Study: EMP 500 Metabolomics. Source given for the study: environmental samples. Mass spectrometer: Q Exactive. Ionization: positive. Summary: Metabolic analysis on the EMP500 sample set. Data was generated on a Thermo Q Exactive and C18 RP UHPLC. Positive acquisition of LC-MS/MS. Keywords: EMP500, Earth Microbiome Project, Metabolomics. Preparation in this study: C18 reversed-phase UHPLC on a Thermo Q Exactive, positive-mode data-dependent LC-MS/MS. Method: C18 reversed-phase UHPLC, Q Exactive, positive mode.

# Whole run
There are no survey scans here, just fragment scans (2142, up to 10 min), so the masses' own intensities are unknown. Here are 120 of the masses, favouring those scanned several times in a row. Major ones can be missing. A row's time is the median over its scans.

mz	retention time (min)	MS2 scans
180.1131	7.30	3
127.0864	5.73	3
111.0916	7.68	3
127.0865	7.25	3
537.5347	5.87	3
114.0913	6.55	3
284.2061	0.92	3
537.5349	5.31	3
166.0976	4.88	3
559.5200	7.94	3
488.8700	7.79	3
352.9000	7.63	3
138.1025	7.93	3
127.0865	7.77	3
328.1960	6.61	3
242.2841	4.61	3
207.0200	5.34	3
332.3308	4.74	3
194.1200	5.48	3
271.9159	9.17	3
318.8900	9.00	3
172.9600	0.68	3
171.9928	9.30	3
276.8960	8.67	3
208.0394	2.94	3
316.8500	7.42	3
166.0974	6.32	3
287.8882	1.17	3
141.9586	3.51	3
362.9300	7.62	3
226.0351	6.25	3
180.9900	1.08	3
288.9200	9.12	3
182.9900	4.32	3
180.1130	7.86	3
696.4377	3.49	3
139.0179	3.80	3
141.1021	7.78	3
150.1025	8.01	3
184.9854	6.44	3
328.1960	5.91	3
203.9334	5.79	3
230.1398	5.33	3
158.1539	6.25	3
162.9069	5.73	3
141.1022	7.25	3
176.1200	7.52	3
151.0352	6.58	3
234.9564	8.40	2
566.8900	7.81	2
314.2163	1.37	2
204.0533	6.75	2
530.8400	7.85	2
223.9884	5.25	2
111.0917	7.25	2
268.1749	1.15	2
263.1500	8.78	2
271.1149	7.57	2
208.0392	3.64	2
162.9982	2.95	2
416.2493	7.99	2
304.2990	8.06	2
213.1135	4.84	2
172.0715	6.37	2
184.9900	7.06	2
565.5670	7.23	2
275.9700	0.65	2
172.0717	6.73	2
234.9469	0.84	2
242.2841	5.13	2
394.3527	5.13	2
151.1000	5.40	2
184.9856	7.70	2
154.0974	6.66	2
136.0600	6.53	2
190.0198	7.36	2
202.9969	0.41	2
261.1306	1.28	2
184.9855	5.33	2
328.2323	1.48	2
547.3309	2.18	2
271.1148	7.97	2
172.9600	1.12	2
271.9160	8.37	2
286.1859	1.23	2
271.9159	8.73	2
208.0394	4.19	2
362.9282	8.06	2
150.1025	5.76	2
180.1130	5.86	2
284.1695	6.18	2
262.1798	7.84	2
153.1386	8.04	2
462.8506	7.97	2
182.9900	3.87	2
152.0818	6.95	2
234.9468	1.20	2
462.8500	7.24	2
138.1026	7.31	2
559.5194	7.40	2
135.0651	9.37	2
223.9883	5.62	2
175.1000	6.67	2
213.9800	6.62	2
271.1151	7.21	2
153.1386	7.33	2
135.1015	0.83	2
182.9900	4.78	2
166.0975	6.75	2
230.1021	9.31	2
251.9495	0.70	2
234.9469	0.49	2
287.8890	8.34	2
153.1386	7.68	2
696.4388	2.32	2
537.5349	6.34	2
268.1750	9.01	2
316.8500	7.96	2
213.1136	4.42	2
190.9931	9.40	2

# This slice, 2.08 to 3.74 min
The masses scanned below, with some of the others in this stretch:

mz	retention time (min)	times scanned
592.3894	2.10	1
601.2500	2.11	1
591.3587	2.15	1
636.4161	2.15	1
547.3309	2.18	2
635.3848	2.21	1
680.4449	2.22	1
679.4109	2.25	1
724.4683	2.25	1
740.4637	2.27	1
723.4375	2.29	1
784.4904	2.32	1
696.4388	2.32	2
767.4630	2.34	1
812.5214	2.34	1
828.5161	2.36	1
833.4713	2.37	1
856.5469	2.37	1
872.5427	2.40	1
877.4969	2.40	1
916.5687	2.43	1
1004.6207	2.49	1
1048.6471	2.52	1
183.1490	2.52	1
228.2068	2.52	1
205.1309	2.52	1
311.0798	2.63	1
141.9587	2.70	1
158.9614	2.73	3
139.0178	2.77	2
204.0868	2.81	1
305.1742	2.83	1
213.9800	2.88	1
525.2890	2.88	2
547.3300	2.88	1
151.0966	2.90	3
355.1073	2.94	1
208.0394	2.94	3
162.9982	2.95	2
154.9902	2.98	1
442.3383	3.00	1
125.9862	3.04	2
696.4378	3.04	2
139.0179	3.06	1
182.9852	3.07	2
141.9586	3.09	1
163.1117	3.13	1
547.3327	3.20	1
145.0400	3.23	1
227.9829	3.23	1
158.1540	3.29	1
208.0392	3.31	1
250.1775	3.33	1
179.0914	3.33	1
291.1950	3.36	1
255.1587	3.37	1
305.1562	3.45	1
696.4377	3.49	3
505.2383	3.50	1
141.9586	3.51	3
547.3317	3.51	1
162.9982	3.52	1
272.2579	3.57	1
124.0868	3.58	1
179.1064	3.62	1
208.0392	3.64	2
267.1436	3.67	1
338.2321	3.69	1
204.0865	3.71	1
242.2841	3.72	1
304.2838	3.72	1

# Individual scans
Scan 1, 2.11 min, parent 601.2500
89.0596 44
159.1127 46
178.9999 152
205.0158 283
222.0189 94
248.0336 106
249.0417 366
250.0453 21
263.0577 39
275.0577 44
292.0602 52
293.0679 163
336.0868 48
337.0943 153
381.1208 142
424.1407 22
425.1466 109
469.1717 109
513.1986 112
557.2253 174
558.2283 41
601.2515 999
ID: By mass alone: 159.1127 C7H15N2O2+, 89.0596 C4H9O2+. No formula scored well. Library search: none.

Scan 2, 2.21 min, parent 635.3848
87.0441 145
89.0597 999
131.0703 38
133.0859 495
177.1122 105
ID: Likely HO-PEG14-OH, OCCOCCOCCOCCOCCOCCOCCOCCOCCOCCOCCOCCOCCOCCO (C28H58O15, [M+H]+). (p = 0.83). Likely class: Organooxygen compounds.
Possible structures for C28H58O15 [M+H]+ (probability): 0.83 HO-PEG14-OH, OCCOCCOCCOCCOCCOCCOCCOCCOCCOCCOCCOCCOCCOCCO | 0.17 other
Annotated peaks: 177.1122 = C8H17O4+ from *CCOCCOCCOCCO | 89.0597 = C4H9O2+ from *CCOCCO | 87.0441 = C4H7O2+

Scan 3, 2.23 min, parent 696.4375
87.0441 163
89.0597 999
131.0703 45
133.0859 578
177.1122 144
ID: Likely HO-PEG15-OH, OCCOCCOCCOCCOCCOCCOCCOCCOCCOCCOCCOCCOCCOCCOCCO (C30H62O16, [M+NH4]+). (p = 0.89).
Possible structures for C30H62O16 [M+NH4]+ (probability): 0.89 HO-PEG15-OH, OCCOCCOCCOCCOCCOCCOCCOCCOCCOCCOCCOCCOCCOCCOCCO | 0.11 other
Annotated peaks: 177.1122 = C8H17O4+ from *CCOCCOCCOCCO | 131.0703 = C6H11O3+ | 89.0597 = C4H9O2+ from *CCOCCO | 87.0441 = C4H7O2+

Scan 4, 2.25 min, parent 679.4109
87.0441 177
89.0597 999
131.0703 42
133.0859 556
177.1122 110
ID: Elutes with scan 3, and together they fit one molecule, C30H62O16, as [M+NH4]+ there and [M+H]+ here. Likely HO-PEG15-OH, OCCOCCOCCOCCOCCOCCOCCOCCOCCOCCOCCOCCOCCOCCOCCO (C30H62O16, [M+H]+). (p = 0.86). Likely class: Organooxygen compounds.
Possible structures for C30H62O16 [M+H]+ (probability): 0.86 HO-PEG15-OH, OCCOCCOCCOCCOCCOCCOCCOCCOCCOCCOCCOCCOCCOCCOCCO | 0.14 other
Annotated peaks: 177.1122 = C8H17O4+ from *CCOCCOCCOCCO | 131.0703 = C6H11O3+ | 89.0597 = C4H9O2+ from *CCOCCO | 87.0441 = C4H7O2+

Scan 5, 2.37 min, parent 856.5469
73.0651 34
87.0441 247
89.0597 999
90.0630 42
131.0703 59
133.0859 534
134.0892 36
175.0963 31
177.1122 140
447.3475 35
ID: Ion formula probably C38H82NO19+. (p = 0.66). Likely class: Organooxygen compounds.
Possible structures for C38H78O19 [M+NH4]+ (probability): 0.08 CCC(CO)(COCCOCCOCCOCCOCCOCCOCCOCCO)COCCOCCOCCOCCOCCOCCOCCOCCO (in silico) | 0.04 OCCOCCOCCOCCOCCOCCOCCOCCOCCCCOCCOCCOCCOCCOCCOCCOCCOCCOCCO | 0.88 other
Annotated peaks: 177.1122 = C8H17O4+ | 131.0703 = C6H11O3+ | 89.0597 = C4H9O2+ | 87.0441 = C4H7O2+

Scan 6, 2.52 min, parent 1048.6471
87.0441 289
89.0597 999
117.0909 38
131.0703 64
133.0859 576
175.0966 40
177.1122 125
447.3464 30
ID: Tentatively OCCOCCOCCOCCOCCOCCOCCOCCOCCOCCOCCOCCOCCOCCOCCOCCOCCOCCOCCOCCOCCOCCOCCO (C46H94O24, [M+NH4]+). (p = 0.67).
Possible structures for C46H94O24 [M+NH4]+ (probability): 0.67 OCCOCCOCCOCCOCCOCCOCCOCCOCCOCCOCCOCCOCCOCCOCCOCCOCCOCCOCCOCCOCCOCCOCCO | 0.33 other
Annotated peaks: 177.1122 = C8H17O4+ | 131.0703 = C6H11O3+ | 89.0597 = C4H9O2+ | 87.0441 = C4H7O2+

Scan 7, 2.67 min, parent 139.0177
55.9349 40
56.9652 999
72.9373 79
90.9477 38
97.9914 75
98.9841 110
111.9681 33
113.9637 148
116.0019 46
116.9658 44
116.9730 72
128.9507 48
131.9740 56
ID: Likely inorganic or metal-containing ion. (p = 0.80)

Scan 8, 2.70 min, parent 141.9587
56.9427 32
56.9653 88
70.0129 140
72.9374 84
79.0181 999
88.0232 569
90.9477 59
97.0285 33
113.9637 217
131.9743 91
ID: Likely inorganic or metal-containing ion. A better scan would help confirm this. (p = 0.78)

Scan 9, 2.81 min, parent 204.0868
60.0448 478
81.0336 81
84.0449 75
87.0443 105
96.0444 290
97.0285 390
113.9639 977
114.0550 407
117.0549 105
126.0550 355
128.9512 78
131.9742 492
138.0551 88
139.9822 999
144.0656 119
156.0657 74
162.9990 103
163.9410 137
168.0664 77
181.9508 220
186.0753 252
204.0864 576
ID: Ion formula probably C8H14NO5+.

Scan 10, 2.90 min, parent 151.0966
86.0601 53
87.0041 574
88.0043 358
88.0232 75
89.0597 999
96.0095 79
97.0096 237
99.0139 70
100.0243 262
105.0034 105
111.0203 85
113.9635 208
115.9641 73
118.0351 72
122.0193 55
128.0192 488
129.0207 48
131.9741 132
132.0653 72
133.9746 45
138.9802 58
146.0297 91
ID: Likely Triethylene glycol, OCCOCCOCCO (C6H14O4, [M+H]+). Much of the strong signal is not assigned to this ion.

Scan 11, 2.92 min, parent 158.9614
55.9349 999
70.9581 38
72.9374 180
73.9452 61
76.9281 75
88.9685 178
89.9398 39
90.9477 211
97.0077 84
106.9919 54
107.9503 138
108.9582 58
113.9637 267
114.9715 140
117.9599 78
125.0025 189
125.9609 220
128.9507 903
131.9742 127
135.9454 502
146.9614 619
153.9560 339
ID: Likely salt cluster ion. (p = 0.80)

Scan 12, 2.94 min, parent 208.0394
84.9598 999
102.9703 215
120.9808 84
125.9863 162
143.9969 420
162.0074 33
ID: Likely calcium adduct ion: CaC7H10N3O2+. (p = 0.80)

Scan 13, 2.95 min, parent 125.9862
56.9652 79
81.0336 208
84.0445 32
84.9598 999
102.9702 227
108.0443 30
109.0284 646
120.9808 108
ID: Likely inorganic or metal-containing ion. (p = 0.80)

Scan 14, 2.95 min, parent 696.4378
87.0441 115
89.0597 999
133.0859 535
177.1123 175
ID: Likely HO-PEG15-OH, OCCOCCOCCOCCOCCOCCOCCOCCOCCOCCOCCOCCOCCOCCOCCO (C30H62O16, [M+NH4]+). (p = 0.89).
Possible structures for C30H62O16 [M+NH4]+ (probability): 0.89 HO-PEG15-OH, OCCOCCOCCOCCOCCOCCOCCOCCOCCOCCOCCOCCOCCOCCOCCO | 0.11 other
Annotated peaks: 177.1123 = C8H17O4+ from *CCOCCOCCOCCO | 89.0597 = C4H9O2+ from *CCOCCO | 87.0441 = C4H7O2+

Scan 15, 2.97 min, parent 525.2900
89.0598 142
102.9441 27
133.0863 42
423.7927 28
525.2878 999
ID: Ion C24H45O12+, likely [M+H]+ of C24H44O12; structure open. (p = 0.78).
Annotated peaks: 525.2878 = C24H45O12+ (precursor) | 89.0598 = C4H9O2+

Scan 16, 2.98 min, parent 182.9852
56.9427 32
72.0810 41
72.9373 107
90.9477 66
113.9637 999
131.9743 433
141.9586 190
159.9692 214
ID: Likely inorganic or metal-containing ion. (p = 0.80)

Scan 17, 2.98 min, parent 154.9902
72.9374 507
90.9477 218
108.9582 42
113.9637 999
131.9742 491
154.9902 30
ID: Likely inorganic or metal-containing ion. (p = 0.80)

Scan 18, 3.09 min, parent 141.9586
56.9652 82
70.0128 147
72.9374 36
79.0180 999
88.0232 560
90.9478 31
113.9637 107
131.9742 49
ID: Likely inorganic or metal-containing ion. A better scan would help confirm this. (p = 0.78)

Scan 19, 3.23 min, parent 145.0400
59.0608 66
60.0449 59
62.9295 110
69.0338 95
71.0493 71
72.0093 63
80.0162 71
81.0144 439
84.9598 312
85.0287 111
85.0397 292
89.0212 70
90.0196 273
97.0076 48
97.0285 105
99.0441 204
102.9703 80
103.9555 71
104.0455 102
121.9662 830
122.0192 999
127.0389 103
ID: By mass alone: 71.0493 C4H7O+, 69.0338 C4H5O+. No formula scored well. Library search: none.

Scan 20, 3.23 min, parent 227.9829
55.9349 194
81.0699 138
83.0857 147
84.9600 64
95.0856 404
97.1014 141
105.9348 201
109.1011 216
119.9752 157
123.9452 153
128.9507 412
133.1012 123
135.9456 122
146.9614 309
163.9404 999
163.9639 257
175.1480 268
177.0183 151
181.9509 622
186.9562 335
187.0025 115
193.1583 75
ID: Likely iron adduct ion: FeC6H8N2O4+. (p = 0.84)

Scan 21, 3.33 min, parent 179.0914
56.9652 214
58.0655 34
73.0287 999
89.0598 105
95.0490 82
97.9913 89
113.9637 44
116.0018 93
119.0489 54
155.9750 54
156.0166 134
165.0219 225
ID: Ion formula probably C7H15O5+. (p = 0.63).
Possible structures for C7H14O5 [M+H]+ (probability): 0.40 2-[2-(2-hydroxyethoxy)ethoxy]ethyl formate, O=COCCOCCOCCO | 0.60 other
Annotated peaks: 95.0490 = C6H7O+ | 89.0598 = C4H9O2+ | 73.0287 = C3H5O2+

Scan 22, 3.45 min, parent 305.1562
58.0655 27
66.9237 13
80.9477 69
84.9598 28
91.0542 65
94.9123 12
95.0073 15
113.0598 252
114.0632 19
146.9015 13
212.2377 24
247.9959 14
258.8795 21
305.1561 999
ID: Tentatively Hexaethylene glycol, OCCOCCOCCOCCOCCOCCO (C12H26O7, [M+Na]+). Another ion of the same compound would help confirm this. (p = 0.59).
Annotated peaks: 305.1561 = C12H26NaO7+ (precursor) | 113.0598 = C6H9O2+ | 91.0542 = C7H7+

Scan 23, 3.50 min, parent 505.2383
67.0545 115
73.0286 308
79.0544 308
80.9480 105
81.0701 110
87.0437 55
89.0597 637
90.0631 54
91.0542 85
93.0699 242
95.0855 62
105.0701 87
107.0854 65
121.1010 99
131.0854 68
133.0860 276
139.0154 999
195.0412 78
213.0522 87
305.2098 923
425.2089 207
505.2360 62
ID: By mass alone: 131.0854 C10H11+, 121.1010 C9H13+, 107.0854 C8H11+, 105.0701 C8H9+, 95.0855 C7H11+, 93.0699 C7H9+, 91.0542 C7H7+, 89.0597 C4H9O2+, 87.0437 C4H7O2+, 81.0701 C6H9+, 79.0544 C6H7+, 73.0286 C3H5O2+, 67.0545 C5H7+. No formula scored well. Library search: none.

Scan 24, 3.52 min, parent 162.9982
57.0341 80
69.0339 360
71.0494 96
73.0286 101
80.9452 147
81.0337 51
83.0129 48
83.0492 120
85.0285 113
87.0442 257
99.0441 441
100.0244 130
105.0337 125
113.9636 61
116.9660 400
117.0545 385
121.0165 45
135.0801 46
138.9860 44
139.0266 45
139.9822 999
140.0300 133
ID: No formula scored well. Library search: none.

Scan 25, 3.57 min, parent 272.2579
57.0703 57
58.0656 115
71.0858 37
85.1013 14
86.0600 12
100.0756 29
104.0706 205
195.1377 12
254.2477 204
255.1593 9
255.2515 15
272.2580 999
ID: [M+H]+ of C16H33NO2; a weak lead is 2-(Dodecyldimethylammonio)acetate, CCCCCCCCCCCC[N+](C)(C)CC(=O)[O-] or something close to it. (p = 0.70).
Annotated peaks: 272.2580 = C16H34NO2+ (precursor) | 254.2477 = C16H32NO+ | 104.0706 = C4H10NO2+ | 100.0756 = C5H10NO+ | 86.0600 = C4H8NO+ | 85.1013 = C6H13+ | 71.0858 = C5H11+ | 58.0656 = C3H8N+ | 57.0703 = C4H9+

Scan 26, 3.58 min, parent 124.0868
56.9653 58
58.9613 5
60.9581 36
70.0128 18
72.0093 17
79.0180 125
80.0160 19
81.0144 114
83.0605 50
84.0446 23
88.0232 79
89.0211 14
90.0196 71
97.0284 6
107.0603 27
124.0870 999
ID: The ion is C6H10N3+.

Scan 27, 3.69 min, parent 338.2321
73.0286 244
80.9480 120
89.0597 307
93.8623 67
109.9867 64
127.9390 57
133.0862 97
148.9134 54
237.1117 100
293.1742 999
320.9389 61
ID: Ion formula probably C19H32NO4+. (p = 0.80).
Annotated peaks: 293.1742 = C17H25O4+ | 237.1117 = C13H17O4+ | 109.9867 = C4NO3+ | 73.0286 = C3H5O2+

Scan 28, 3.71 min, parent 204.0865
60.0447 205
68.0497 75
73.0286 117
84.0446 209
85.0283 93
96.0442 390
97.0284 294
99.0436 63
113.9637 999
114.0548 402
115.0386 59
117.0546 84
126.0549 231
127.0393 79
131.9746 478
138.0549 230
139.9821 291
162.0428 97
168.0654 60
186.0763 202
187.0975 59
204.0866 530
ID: Ion formula probably C8H14NO5+. (p = 0.82).
Annotated peaks: 204.0866 = C8H14NO5+ (precursor) | 186.0763 = C8H12NO4+ | 168.0654 = C8H10NO3+ | 138.0549 = C7H8NO2+ | 127.0393 = C6H7O3+ | 126.0549 = C6H8NO2+ | 117.0546 = C5H9O3+ | 115.0386 = C5H7O3+ | 114.0548 = C5H8NO2+ | 99.0436 = C5H7O2+ | 97.0284 = C5H5O2+ | 96.0442 = C5H6NO+ | 85.0283 = C4H5O2+ | 84.0446 = C4H6NO+ | 73.0286 = C3H5O2+ | 68.0497 = C4H6N+ | 60.0447 = C2H6NO+

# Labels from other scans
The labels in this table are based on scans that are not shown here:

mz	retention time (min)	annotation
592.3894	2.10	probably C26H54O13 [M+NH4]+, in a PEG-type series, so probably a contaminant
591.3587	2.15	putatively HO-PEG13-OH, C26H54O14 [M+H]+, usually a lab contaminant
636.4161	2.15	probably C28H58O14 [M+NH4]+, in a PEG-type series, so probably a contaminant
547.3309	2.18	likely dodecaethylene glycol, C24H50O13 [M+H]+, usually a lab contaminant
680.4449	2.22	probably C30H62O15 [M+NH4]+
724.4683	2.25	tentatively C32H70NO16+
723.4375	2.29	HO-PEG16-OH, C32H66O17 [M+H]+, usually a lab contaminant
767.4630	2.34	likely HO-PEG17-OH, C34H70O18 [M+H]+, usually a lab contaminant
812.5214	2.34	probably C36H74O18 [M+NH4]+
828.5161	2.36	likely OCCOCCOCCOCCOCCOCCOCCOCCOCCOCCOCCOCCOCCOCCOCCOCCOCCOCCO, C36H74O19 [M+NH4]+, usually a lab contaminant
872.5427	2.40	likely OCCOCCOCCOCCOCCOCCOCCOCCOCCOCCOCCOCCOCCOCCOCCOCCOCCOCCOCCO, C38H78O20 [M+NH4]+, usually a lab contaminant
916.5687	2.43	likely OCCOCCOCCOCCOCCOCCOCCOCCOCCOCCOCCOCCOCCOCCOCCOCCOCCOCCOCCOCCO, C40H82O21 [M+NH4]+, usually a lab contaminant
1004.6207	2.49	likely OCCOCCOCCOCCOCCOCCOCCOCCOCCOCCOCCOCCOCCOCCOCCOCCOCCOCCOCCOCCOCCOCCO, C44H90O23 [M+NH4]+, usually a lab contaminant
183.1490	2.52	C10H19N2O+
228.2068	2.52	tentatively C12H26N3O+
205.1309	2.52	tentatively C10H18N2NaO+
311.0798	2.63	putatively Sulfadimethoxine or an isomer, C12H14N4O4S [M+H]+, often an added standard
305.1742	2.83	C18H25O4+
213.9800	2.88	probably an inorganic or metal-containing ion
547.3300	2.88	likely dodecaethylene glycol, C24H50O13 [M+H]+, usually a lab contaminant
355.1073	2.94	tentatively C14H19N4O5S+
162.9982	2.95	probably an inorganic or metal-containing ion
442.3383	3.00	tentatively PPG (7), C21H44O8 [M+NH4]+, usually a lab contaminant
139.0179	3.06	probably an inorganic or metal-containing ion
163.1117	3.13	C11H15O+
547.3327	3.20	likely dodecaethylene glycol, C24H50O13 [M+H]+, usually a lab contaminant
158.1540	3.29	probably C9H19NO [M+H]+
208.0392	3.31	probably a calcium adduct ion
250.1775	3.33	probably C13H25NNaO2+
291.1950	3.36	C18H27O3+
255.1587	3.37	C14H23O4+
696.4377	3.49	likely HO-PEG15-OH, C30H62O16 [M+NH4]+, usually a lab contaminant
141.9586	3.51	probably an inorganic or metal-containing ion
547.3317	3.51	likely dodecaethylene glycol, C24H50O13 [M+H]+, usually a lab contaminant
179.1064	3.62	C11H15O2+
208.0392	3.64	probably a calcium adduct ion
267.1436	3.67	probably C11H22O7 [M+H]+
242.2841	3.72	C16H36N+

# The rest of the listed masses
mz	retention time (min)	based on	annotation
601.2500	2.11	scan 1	unknown
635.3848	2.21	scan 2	likely HO-PEG14-OH, C28H58O15 [M+H]+, usually a lab contaminant
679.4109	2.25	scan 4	likely HO-PEG15-OH, C30H62O16 [M+H]+, usually a lab contaminant
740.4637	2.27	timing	probably [M+NH4]+ of the molecule that gives 723.4375 (HO-PEG16-OH), usually a lab contaminant
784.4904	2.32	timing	probably [M+NH4]+ of the molecule that gives 767.4630 (likely HO-PEG17-OH), usually a lab contaminant
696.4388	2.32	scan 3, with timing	probably [M+NH4]+ of the molecule that gives 679.4109 (likely HO-PEG15-OH), usually a lab contaminant
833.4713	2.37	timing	probably [M+Na]+ of the molecule that gives 828.5161 (C36H74O19), usually a lab contaminant
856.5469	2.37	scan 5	tentatively C38H82NO19+
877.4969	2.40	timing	probably [M+Na]+ of the molecule that gives 872.5427 (C38H78O20), usually a lab contaminant
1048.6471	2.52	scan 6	tentatively OCCOCCOCCOCCOCCOCCOCCOCCOCCOCCOCCOCCOCCOCCOCCOCCOCCOCCOCCOCCOCCOCCOCCO, C46H94O24 [M+NH4]+, usually a lab contaminant
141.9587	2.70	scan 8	probably an inorganic or metal-containing ion
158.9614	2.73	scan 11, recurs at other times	probably a salt cluster ion (perhaps background, or a peak's tail)
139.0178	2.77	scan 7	probably an inorganic or metal-containing ion
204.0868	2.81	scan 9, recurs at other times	tentatively C8H14NO5+ (perhaps background, or a peak's tail)
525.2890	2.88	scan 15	probably C24H44O12 [M+H]+
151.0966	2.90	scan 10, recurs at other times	likely Triethylene glycol, C6H14O4 [M+H]+ (the spectrum may be mixed), usually a lab contaminant (perhaps background, or a peak's tail)
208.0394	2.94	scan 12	probably a calcium adduct ion
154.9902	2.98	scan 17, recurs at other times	probably an inorganic or metal-containing ion (perhaps background, or a peak's tail)
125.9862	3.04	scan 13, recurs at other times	probably an inorganic or metal-containing ion (perhaps background, or a peak's tail)
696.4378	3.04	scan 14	likely HO-PEG15-OH, C30H62O16 [M+NH4]+, usually a lab contaminant
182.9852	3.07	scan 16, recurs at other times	probably an inorganic or metal-containing ion (perhaps background, or a peak's tail)
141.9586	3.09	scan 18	probably an inorganic or metal-containing ion
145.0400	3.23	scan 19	unknown
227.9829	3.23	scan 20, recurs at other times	probably an iron adduct ion (perhaps background, or a peak's tail)
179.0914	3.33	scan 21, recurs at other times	tentatively C7H15O5+ (perhaps background, or a peak's tail)
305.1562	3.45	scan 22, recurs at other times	tentatively Hexaethylene glycol, C12H26O7 [M+Na]+, usually a lab contaminant (perhaps background, or a peak's tail)
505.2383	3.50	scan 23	unknown
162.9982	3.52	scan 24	unknown
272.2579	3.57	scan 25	tentatively 2-(Dodecyldimethylammonio)acetate or an isomer, C16H33NO2 [M+H]+, usually a lab contaminant
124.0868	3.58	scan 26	probably C6H10N3+
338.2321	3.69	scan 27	tentatively C19H32NO4+
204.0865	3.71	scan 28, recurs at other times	tentatively C8H14NO5+ (perhaps background, or a peak's tail)
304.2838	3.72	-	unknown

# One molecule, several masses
- At 2.25 min, 2 masses probably come from one molecule, likely HO-PEG15-OH (C30H62O16), usually a lab contaminant: 679.4109 [M+H]+ and 696.4388 [M+NH4]+.
- At 2.29 min, 2 masses probably come from one molecule, HO-PEG16-OH (C32H66O17), usually a lab contaminant: 723.4375 [M+H]+ and 740.4637 [M+NH4]+.
- At 2.34 min, 2 masses probably come from one molecule, likely HO-PEG17-OH (C34H70O18), usually a lab contaminant: 767.4630 [M+H]+ and 784.4904 [M+NH4]+.
- At 2.36 min, 2 masses probably come from one molecule, likely OCCOCCOCCOCCOCCOCCOCCOCCOCCOCCOCCOCCOCCOCCOCCOCCOCCOCCO (C36H74O19), usually a lab contaminant: 828.5161 [M+NH4]+ and 833.4713 [M+Na]+.
- At 2.40 min, 2 masses probably come from one molecule, likely OCCOCCOCCOCCOCCOCCOCCOCCOCCOCCOCCOCCOCCOCCOCCOCCOCCOCCOCCO (C38H78O20), usually a lab contaminant: 872.5427 [M+NH4]+ and 877.4969 [M+Na]+.